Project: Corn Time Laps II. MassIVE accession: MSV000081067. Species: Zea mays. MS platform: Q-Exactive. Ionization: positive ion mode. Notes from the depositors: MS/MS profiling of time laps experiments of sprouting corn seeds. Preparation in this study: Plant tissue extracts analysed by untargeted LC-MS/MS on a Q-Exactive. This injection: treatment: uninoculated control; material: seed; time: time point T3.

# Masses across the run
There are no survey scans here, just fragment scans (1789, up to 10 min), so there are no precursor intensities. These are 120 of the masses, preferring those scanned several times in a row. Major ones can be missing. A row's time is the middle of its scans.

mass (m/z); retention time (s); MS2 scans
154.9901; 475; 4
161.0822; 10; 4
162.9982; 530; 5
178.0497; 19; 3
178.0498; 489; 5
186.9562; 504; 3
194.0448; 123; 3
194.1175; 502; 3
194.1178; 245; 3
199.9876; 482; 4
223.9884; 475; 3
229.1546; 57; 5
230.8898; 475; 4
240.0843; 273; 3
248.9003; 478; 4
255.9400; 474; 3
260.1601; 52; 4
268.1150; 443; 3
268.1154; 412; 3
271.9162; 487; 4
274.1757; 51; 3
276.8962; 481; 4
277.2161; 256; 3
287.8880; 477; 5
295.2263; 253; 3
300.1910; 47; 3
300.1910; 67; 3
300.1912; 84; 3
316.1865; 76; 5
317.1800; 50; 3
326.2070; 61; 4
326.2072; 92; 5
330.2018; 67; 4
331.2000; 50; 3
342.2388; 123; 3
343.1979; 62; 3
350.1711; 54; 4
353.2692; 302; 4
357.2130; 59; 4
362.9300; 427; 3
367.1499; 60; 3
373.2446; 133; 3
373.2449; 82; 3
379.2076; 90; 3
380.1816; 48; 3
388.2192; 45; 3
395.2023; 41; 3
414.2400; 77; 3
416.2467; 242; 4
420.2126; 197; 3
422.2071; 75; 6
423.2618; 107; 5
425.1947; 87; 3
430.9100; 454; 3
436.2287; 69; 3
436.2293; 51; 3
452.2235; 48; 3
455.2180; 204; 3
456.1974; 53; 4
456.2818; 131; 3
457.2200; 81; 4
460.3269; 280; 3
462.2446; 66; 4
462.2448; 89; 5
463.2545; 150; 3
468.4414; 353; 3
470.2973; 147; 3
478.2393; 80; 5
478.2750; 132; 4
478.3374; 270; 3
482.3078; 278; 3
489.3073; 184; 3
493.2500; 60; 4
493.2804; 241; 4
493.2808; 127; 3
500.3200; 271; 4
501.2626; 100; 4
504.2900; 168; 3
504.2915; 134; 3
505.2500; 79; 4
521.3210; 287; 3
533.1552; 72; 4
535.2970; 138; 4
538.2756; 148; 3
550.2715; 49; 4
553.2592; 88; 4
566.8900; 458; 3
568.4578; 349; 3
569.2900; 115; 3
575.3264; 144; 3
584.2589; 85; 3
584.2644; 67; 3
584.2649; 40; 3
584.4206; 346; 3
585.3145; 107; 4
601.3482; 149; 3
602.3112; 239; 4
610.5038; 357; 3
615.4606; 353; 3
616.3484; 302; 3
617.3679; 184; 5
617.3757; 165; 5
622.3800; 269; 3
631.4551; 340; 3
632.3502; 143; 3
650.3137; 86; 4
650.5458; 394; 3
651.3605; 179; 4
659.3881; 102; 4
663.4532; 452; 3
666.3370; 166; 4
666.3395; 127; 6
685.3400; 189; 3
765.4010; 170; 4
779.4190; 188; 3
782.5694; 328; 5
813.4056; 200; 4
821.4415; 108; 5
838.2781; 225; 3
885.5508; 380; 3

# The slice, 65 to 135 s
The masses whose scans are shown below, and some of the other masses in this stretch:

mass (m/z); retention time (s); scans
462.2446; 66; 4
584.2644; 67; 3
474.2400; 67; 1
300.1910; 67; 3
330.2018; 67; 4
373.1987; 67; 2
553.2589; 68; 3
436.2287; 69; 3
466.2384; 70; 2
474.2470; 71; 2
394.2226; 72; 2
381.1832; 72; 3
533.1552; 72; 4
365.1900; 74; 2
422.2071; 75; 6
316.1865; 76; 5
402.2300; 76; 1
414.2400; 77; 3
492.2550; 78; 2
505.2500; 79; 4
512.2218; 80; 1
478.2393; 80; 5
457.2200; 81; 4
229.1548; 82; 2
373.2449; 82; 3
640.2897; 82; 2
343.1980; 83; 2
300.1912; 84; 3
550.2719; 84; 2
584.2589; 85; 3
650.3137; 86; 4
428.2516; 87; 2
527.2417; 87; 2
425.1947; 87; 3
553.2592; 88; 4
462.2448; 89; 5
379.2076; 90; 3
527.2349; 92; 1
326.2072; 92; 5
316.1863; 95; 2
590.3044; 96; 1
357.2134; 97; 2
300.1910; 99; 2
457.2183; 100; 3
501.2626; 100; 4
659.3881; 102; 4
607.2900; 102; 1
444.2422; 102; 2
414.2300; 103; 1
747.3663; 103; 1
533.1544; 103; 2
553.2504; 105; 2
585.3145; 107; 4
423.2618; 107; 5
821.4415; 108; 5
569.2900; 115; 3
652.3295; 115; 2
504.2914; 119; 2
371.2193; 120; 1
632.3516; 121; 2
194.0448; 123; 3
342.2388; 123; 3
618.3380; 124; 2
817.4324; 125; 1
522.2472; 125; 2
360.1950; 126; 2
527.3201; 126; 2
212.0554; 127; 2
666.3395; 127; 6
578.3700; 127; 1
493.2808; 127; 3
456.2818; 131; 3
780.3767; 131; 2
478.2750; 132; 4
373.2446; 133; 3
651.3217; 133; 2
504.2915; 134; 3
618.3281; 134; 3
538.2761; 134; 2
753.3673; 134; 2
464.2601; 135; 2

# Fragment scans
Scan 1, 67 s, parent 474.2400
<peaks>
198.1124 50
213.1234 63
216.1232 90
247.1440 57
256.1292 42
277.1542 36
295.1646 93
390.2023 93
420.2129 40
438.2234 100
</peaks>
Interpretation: No confident match or formula.

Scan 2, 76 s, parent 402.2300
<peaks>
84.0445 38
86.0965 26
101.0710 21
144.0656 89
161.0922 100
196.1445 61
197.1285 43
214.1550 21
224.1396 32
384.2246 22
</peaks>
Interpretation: Small ions: 161.0922 C6H13N2O3+, 144.0656 C6H10NO3+, 101.0710 C4H9N2O+, 86.0965 C5H12N+, 84.0445 C4H6NO+.

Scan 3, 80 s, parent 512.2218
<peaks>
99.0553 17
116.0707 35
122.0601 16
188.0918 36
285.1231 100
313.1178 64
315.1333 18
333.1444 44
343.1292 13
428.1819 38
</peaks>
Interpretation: Likely formula C23H33N3O10 ([M+H]+, ion C23H34N3O10+).
Candidates for C23H33N3O10 [M+H]+, with the chance of each:
  CC(NCC(=O)C(O)C(O)C(O)CO)C(=O)NC(Cc1ccc(O)cc1)C(=O)N1CCCC1C(=O)O (in silico), p=13%
  other, p=87%
Annotated peaks:
  m/z 99.0553 C4H7N2O+
  m/z 116.0707 C5H10NO2+
  m/z 122.0601 C7H8NO+
  m/z 188.0918 C8H14NO4+
  m/z 285.1231 C16H17N2O3+
  m/z 315.1333 C17H19N2O4+
  m/z 333.1444 C17H21N2O5+
  m/z 428.1819 C22H26N3O6+

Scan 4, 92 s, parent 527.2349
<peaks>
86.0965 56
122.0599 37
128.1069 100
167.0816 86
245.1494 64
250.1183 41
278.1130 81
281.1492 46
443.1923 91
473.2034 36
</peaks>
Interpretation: Tentative formulas, best first: C23H35N4O10+ 0.10. Losses from the precursor: 3 H2O to 473.2034. Small ions: 167.0816 C8H11N2O2+, 128.1069 C7H14NO+, 86.0965 C5H12N+.

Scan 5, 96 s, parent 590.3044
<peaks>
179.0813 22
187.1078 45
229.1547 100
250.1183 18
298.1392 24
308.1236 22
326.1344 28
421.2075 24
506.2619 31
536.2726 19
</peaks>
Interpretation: Losses from the precursor: 3 H2O to 536.2726.

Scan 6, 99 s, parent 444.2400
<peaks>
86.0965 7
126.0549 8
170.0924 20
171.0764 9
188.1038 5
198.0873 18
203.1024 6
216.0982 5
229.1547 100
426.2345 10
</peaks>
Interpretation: Small ions: 171.0764 C7H11N2O3+, 170.0924 C7H12N3O2+, 126.0549 C6H8NO2+, 86.0965 C5H12N+.

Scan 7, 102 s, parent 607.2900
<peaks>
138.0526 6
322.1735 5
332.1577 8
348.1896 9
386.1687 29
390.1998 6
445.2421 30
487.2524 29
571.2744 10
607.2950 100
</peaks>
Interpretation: No confident match or formula.

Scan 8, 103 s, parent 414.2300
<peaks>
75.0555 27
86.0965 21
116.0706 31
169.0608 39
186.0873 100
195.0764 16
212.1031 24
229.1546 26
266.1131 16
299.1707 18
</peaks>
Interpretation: Small ions: 169.0608 C7H9N2O3+, 116.0706 C5H10NO2+, 86.0965 C5H12N+, 75.0555 C2H7N2O+.

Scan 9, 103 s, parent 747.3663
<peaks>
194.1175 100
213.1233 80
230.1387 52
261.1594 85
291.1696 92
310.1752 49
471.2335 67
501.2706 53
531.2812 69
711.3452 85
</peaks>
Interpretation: Tentative formulas, best first: C36H56N2NaO13+ 0.11. Losses from the precursor: 2 H2O to 711.3452.

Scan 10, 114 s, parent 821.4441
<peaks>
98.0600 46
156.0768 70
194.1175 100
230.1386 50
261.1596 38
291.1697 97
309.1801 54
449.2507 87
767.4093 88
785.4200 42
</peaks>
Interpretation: Small ions: 156.0768 C6H10N3O2+, 98.0600 C5H8NO+.

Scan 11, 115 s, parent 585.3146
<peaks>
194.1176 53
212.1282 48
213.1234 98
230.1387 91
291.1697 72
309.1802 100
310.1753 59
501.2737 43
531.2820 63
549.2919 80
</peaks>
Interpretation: Likely formula C27H44N4O10 ([M+H]+, ion C27H45N4O10+).
Candidates for C27H44N4O10 [M+H]+, with the chance of each:
  CC(C)CC(NCC(=O)C(O)C(O)C(O)CO)C(=O)N1CCCC1C(=O)N1CCCC1C(=O)N1CCCC1C(=O)O (in silico), p=11%
  CCC(C)C(NCC(=O)C(O)C(O)C(O)CO)C(=O)N1CCCC1C(=O)N1CCCC1C(=O)N1CCCC1C(=O)O (in silico), p=3%
  other, p=86%
Annotated peaks:
  m/z 194.1176 C11H16NO2+
  m/z 212.1282 C11H18NO3+
  m/z 213.1234 C10H17N2O3+
  m/z 230.1387 C11H20NO4+
  m/z 291.1697 C16H23N2O3+
  m/z 309.1802 C16H25N2O4+
  m/z 310.1753 C15H24N3O4+
  m/z 531.2820 C27H39N4O7+ (3 H2O lost)
  m/z 549.2919 C27H41N4O8+ (2 H2O lost)

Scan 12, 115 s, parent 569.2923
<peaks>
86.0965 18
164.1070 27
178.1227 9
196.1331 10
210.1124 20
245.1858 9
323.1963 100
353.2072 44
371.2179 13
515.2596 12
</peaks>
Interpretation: Ion formula probably C23H42N6NaO9+. Another ion of the same compound would help confirm this.
Annotated peaks:
  m/z 86.0965 C5H12N+
  m/z 164.1070 C10H14NO+
  m/z 178.1227 C11H16NO+
  m/z 196.1331 C11H18NO2+
  m/z 210.1124 C11H16NO3+
  m/z 245.1858 C12H25N2O3+
  m/z 323.1963 C17H27N2O4+

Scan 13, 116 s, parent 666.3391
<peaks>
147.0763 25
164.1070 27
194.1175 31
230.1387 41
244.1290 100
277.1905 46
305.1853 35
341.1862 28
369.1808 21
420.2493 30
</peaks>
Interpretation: Small ions: 147.0763 C5H11N2O3+.

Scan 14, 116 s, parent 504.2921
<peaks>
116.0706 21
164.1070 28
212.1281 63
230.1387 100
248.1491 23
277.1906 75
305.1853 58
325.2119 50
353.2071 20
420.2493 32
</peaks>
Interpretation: Ion formula probably C23H42N3O9+.
Annotated peaks:
  m/z 116.0706 C5H10NO2+
  m/z 164.1070 C10H14NO+
  m/z 212.1281 C11H18NO3+
  m/z 230.1387 C11H20NO4+
  m/z 248.1491 C11H22NO5+
  m/z 277.1906 C16H25N2O2+
  m/z 325.2119 C17H29N2O4+
  m/z 353.2071 C18H29N2O5+
  m/z 420.2493 C22H34N3O5+

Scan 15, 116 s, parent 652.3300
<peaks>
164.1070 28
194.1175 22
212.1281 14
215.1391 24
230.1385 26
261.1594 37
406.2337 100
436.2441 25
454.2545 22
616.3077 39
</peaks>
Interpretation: Losses from the precursor: 2 H2O to 616.3077. Small ions: 164.1070 C10H14NO+.

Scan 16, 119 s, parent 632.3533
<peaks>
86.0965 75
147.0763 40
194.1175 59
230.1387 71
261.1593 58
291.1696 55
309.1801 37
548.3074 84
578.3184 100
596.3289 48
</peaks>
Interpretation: Tentative formulas, best first: C33H50N3O9+ 0.20. Small ions: 147.0763 C5H11N2O3+, 86.0965 C5H12N+.

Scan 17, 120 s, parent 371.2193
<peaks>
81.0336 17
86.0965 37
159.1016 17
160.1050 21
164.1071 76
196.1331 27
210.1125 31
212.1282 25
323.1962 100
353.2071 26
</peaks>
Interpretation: Ion formula probably C18H31N2O6+.
Annotated peaks:
  m/z 81.0336 C5H5O+
  m/z 86.0965 C5H12N+
  m/z 159.1016 C8H15O3+
  m/z 164.1071 C10H14NO+
  m/z 196.1331 C11H18NO2+
  m/z 210.1125 C11H16NO3+
  m/z 212.1282 C11H18NO3+
  m/z 323.1962 C17H27N2O4+ (CH4O2 lost)
  m/z 353.2071 C18H29N2O5+ (H2O lost)

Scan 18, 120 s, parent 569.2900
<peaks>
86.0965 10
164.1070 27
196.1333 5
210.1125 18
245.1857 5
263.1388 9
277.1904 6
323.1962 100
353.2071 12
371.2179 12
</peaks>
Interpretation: Ion formula probably C23H42N6NaO9+. Another ion of the same compound would help confirm this.
Annotated peaks:
  m/z 86.0965 C5H12N+
  m/z 164.1070 C10H14NO+
  m/z 196.1333 C11H18NO2+
  m/z 210.1125 C11H16NO3+
  m/z 245.1857 C12H25N2O3+
  m/z 263.1388 C14H19N2O3+
  m/z 277.1904 C16H25N2O2+
  m/z 323.1962 C17H27N2O4+

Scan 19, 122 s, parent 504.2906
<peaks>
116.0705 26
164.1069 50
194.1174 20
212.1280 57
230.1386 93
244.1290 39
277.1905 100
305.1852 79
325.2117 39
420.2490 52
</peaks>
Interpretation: Ion formula probably C23H42N3O9+.
Annotated peaks:
  m/z 116.0705 C5H10NO2+
  m/z 164.1069 C10H14NO+
  m/z 194.1174 C11H16NO2+
  m/z 212.1280 C11H18NO3+
  m/z 230.1386 C11H20NO4+
  m/z 244.1290 C10H18N3O4+
  m/z 277.1905 C16H25N2O2+
  m/z 325.2117 C17H29N2O4+
  m/z 420.2490 C22H34N3O5+

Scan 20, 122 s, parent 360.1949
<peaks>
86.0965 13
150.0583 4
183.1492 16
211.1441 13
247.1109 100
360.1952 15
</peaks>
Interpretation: Tentatively Ile-Pro-Met, CCC(C)C(N)C(=O)N1CCCC1C(=O)NC(CCSC)C(=O)O or a related isomer (C16H29N3O4S, [M+H]+).
Candidates for C16H29N3O4S [M+H]+, with the chance of each:
  Ile-Pro-Met, CCC(C)C(N)C(=O)N1CCCC1C(=O)NC(CCSC)C(=O)O, p=24%
  Leu-Pro-Met, CSCCC(NC(=O)C1CCCN1C(=O)C(N)CC(C)C)C(=O)O, p=8%
  other, p=68%
Annotated peaks:
  m/z 86.0965 C5H12N+
  m/z 150.0583 C5H12NO2S+
  m/z 183.1492 C10H19N2O+
  m/z 211.1441 C11H19N2O2+
  m/z 247.1109 C10H19N2O3S+
  m/z 360.1952 C16H30N3O4S+ precursor

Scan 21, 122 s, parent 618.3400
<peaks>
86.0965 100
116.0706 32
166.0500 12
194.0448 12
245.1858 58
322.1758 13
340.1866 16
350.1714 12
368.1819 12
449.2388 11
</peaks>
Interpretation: Small ions: 116.0706 C5H10NO2+, 86.0965 C5H12N+.

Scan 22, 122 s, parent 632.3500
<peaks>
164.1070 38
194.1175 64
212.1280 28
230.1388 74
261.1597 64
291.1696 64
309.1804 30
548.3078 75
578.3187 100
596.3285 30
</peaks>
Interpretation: Losses from the precursor: 2 H2O to 596.3285, 3 H2O to 578.3187.

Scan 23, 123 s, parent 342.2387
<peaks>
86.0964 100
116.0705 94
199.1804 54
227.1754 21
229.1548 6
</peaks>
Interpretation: Tentatively Ile-Ile-Pro, CCC(C)C(N)C(=O)NC(C(=O)N1CCCC1C(=O)O)C(C)CC or a related isomer (C17H31N3O4, [M+H]+).
Candidates for C17H31N3O4 [M+H]+, with the chance of each:
  Ile-Ile-Pro, CCC(C)C(N)C(=O)NC(C(=O)N1CCCC1C(=O)O)C(C)CC, p=25%
  Ile-Leu-Pro, CCC(C)C(N)C(=O)NC(CC(C)C)C(=O)N1CCCC1C(=O)O, p=8%
  Leu-Ile-Pro, CCC(C)C(NC(=O)C(N)CC(C)C)C(=O)N1CCCC1C(=O)O, p=5%
  Leu-Leu-Pro, CC(C)CC(N)C(=O)NC(CC(C)C)C(=O)N1CCCC1C(=O)O, p=5%
  other, p=57%
Annotated peaks:
  m/z 86.0964 C5H12N+
  m/z 116.0705 C5H10NO2+
  m/z 199.1804 C11H23N2O+
  m/z 227.1754 C12H23N2O2+
  m/z 229.1548 C11H21N2O3+

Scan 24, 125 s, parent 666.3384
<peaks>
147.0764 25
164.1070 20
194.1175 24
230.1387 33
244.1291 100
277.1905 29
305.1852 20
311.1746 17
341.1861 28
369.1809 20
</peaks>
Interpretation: Small ions: 164.1070 C10H14NO+, 147.0764 C5H11N2O3+.

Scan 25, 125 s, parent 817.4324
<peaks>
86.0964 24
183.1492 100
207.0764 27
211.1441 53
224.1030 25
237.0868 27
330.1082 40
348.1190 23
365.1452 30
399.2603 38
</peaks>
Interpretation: Small ions: 86.0964 C5H12N+.

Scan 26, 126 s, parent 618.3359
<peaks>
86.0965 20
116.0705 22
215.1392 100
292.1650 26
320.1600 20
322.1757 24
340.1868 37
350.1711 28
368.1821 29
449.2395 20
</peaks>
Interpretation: Small ions: 116.0705 C5H10NO2+, 86.0965 C5H12N+.

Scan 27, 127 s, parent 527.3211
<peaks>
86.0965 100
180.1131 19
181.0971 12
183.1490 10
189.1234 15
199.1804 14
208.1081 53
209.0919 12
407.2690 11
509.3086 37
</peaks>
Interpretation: Likely formula C24H42N6O7 ([M+H]+, ion C24H43N6O7+).
Annotated peaks:
  m/z 86.0965 C5H12N+
  m/z 180.1131 C9H14N3O+
  m/z 181.0971 C9H13N2O2+
  m/z 183.1490 C10H19N2O+
  m/z 189.1234 C8H17N2O3+
  m/z 199.1804 C11H23N2O+
  m/z 208.1081 C10H14N3O2+
  m/z 209.0919 C10H13N2O3+
  m/z 509.3086 C24H41N6O6+ (H2O lost)

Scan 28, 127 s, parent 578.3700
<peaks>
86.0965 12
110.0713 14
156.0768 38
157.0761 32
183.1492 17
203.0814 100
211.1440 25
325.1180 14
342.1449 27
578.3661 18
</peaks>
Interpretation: Tentative formulas, best first: C33H48N5O4+ 0.27. Small ions: 157.0761 C10H9N2+, 156.0768 C6H10N3O2+, 110.0713 C5H8N3+, 86.0965 C5H12N+.

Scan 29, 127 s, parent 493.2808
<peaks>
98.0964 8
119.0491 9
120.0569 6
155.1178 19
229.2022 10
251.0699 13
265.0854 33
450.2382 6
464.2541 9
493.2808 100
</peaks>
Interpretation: Tentatively O=C1C2c3cc(ccc3OC2c2ccc(O)cc2)C2CC(O)=NCCCN1CCCCNCCCN2 or a related isomer (C28H36N4O4, [M+H]+). Likely class: 2-arylbenzofuran flavonoids.
Candidates for C28H36N4O4 [M+H]+, with the chance of each:
  O=C1C2c3cc(ccc3OC2c2ccc(O)cc2)C2CC(O)=NCCCN1CCCCNCCCN2, p=35%
  O=C1CC2NCCCNCCCCN(CCCN1)C(=O)C=Cc1ccc(O)c(c1)Oc1ccc2cc1, p=12%
  O=C1CC2NCCCNCCCCN(CCCN1)C(=O)C1c3c(cccc32)OC1c1ccc(O)cc1, p=11%
  O=C1CC2NCCCCNCCCN(CCCN1)C(=O)C1c3cc2ccc3OC1c1ccc(O)cc1, p=6%
  other, p=36%
Annotated peaks:
  m/z 98.0964 C6H12N+
  m/z 119.0491 C8H7O+
  m/z 120.0569 C8H8O+•
  m/z 155.1178 C8H15N2O+
  m/z 229.2022 C11H25N4O+
  m/z 251.0699 C16H11O3+
  m/z 265.0854 C17H13O3+
  m/z 450.2382 C26H32N3O4+ (C2H5N lost)
  m/z 464.2541 C27H34N3O4+ (CH3N lost)
  m/z 493.2808 C28H37N4O4+ precursor

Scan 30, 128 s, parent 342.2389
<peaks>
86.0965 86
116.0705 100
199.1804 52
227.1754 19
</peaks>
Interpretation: Tentatively Ile-Ile-Pro, CCC(C)C(N)C(=O)NC(C(=O)N1CCCC1C(=O)O)C(C)CC or a related isomer (C17H31N3O4, [M+H]+). Likely class: Carboxylic acids and derivatives.
Candidates for C17H31N3O4 [M+H]+, with the chance of each:
  Ile-Ile-Pro, CCC(C)C(N)C(=O)NC(C(=O)N1CCCC1C(=O)O)C(C)CC, p=25%
  Ile-Leu-Pro, CCC(C)C(N)C(=O)NC(CC(C)C)C(=O)N1CCCC1C(=O)O, p=8%
  Leu-Ile-Pro, CCC(C)C(NC(=O)C(N)CC(C)C)C(=O)N1CCCC1C(=O)O, p=5%
  Leu-Leu-Pro, CC(C)CC(N)C(=O)NC(CC(C)C)C(=O)N1CCCC1C(=O)O, p=5%
  other, p=57%
Annotated peaks:
  m/z 86.0965 C5H12N+
  m/z 116.0705 C5H10NO2+
  m/z 199.1804 C11H23N2O+
  m/z 227.1754 C12H23N2O2+

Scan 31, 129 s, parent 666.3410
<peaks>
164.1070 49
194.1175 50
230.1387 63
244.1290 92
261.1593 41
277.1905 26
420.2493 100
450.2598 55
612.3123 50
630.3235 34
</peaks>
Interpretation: Losses from the precursor: 3 H2O to 612.3123. Small ions: 164.1070 C10H14NO+.

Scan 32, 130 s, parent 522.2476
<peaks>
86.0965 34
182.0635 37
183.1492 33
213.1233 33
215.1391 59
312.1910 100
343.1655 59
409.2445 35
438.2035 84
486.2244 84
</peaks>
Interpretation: Likely formula C22H39N3O9S ([M+H]+, ion C22H40N3O9S+). A better scan would help confirm this.
Candidates for C22H39N3O9S [M+H]+, with the chance of each:
  CSCCC(NC(=O)C1CCCN1C(=O)C(CC(C)C)NCC(=O)C(O)C(O)C(O)CO)C(=O)O (in silico), p=11%
  CCC(C)C(NCC(=O)C(O)C(O)C(O)CO)C(=O)N1CCCC1C(=O)NC(CCSC)C(=O)O (in silico), p=3%
  other, p=86%
Annotated peaks:
  m/z 86.0965 C5H12N+
  m/z 182.0635 C9H12NOS+
  m/z 183.1492 C10H19N2O+
  m/z 213.1233 C10H17N2O3+
  m/z 215.1391 C10H19N2O3+
  m/z 312.1910 C15H26N3O4+
  m/z 343.1655 C19H23N2O4+
  m/z 409.2445 C19H37O9+

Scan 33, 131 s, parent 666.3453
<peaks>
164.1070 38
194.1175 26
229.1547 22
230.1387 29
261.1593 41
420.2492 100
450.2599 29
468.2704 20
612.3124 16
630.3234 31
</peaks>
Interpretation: Tentative formulas, best first: C29H52N3O14+ 0.26. Losses from the precursor: 2 H2O to 630.3234, 3 H2O to 612.3124.

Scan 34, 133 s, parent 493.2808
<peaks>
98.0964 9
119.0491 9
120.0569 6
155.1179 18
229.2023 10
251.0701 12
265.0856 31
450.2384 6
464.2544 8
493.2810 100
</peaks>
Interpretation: Tentatively O=C1C2c3cc(ccc3OC2c2ccc(O)cc2)C2CC(O)=NCCCN1CCCCNCCCN2 or a related isomer (C28H36N4O4, [M+H]+). Likely class: 2-arylbenzofuran flavonoids.
Candidates for C28H36N4O4 [M+H]+, with the chance of each:
  O=C1C2c3cc(ccc3OC2c2ccc(O)cc2)C2CC(O)=NCCCN1CCCCNCCCN2, p=35%
  O=C1CC2NCCCNCCCCN(CCCN1)C(=O)C=Cc1ccc(O)c(c1)Oc1ccc2cc1, p=12%
  O=C1CC2NCCCNCCCCN(CCCN1)C(=O)C1c3c(cccc32)OC1c1ccc(O)cc1, p=11%
  O=C1CC2NCCCCNCCCN(CCCN1)C(=O)C1c3cc2ccc3OC1c1ccc(O)cc1, p=6%
  other, p=36%
Annotated peaks:
  m/z 98.0964 C6H12N+
  m/z 119.0491 C8H7O+
  m/z 120.0569 C8H8O+•
  m/z 155.1179 C8H15N2O+
  m/z 229.2023 C11H25N4O+
  m/z 251.0701 C16H11O3+
  m/z 265.0856 C17H13O3+
  m/z 450.2384 C26H32N3O4+ (C2H5N lost)
  m/z 464.2544 C27H34N3O4+ (CH3N lost)
  m/z 493.2810 C28H37N4O4+ precursor

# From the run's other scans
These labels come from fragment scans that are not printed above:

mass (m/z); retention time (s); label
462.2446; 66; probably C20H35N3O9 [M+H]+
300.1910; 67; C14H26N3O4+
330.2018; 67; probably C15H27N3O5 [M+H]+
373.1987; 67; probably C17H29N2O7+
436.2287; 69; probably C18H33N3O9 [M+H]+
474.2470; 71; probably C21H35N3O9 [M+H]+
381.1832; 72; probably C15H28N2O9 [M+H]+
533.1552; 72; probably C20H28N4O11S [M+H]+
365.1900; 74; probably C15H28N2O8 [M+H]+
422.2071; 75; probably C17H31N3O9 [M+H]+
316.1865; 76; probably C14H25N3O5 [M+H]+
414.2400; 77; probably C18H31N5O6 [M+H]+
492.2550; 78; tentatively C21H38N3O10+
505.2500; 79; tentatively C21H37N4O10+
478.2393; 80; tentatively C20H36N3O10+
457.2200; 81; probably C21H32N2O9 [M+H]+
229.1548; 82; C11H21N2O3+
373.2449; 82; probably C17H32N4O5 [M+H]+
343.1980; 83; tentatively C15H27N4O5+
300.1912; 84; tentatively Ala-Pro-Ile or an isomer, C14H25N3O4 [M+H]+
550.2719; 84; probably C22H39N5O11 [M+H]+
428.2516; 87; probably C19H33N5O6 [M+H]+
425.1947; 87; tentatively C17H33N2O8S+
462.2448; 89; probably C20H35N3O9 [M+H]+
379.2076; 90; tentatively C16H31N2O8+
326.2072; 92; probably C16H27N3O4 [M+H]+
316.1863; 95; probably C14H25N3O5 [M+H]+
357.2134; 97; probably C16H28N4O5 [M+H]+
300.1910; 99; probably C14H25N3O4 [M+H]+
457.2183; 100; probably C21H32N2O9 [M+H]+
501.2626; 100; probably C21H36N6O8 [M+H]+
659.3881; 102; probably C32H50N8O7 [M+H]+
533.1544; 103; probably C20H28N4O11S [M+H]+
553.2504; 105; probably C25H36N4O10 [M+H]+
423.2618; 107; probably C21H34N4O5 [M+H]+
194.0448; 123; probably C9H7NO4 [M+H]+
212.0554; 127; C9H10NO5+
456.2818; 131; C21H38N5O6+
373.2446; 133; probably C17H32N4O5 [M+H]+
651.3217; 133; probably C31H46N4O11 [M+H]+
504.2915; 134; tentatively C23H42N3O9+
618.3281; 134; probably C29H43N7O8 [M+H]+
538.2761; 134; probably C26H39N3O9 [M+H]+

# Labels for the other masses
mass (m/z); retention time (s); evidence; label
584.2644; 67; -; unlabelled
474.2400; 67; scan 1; unlabelled
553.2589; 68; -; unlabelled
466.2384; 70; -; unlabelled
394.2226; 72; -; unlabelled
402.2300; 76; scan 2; unlabelled
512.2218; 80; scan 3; probably C23H33N3O10 [M+H]+
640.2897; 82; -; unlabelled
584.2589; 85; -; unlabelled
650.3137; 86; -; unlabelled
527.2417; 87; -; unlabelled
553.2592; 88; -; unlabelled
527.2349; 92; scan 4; unlabelled
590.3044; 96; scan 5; unlabelled
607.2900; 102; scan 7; unlabelled
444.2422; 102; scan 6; unlabelled
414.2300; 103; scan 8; unlabelled
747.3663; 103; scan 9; unlabelled
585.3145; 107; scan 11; probably C27H44N4O10 [M+H]+
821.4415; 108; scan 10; unlabelled
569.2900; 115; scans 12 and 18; tentatively C23H42N6NaO9+
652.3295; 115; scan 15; unlabelled
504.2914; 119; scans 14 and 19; tentatively C23H42N3O9+
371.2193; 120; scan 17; tentatively C18H31N2O6+
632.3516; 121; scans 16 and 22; unlabelled
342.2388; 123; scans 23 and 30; tentatively Ile-Ile-Pro or an isomer, C17H31N3O4 [M+H]+
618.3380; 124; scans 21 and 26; unlabelled
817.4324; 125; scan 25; unlabelled
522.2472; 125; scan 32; probably C22H39N3O9S [M+H]+
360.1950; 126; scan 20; tentatively Ile-Pro-Met or an isomer, C16H29N3O4S [M+H]+
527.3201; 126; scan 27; probably C24H42N6O7 [M+H]+
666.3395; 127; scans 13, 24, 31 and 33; unlabelled
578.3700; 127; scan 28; unlabelled
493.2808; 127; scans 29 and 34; tentatively O=C1C2c3cc(ccc3OC2c2ccc(O)cc2)C2CC(O)=NCCCN1CCCCNCCCN2 or an isomer, C28H36N4O4 [M+H]+
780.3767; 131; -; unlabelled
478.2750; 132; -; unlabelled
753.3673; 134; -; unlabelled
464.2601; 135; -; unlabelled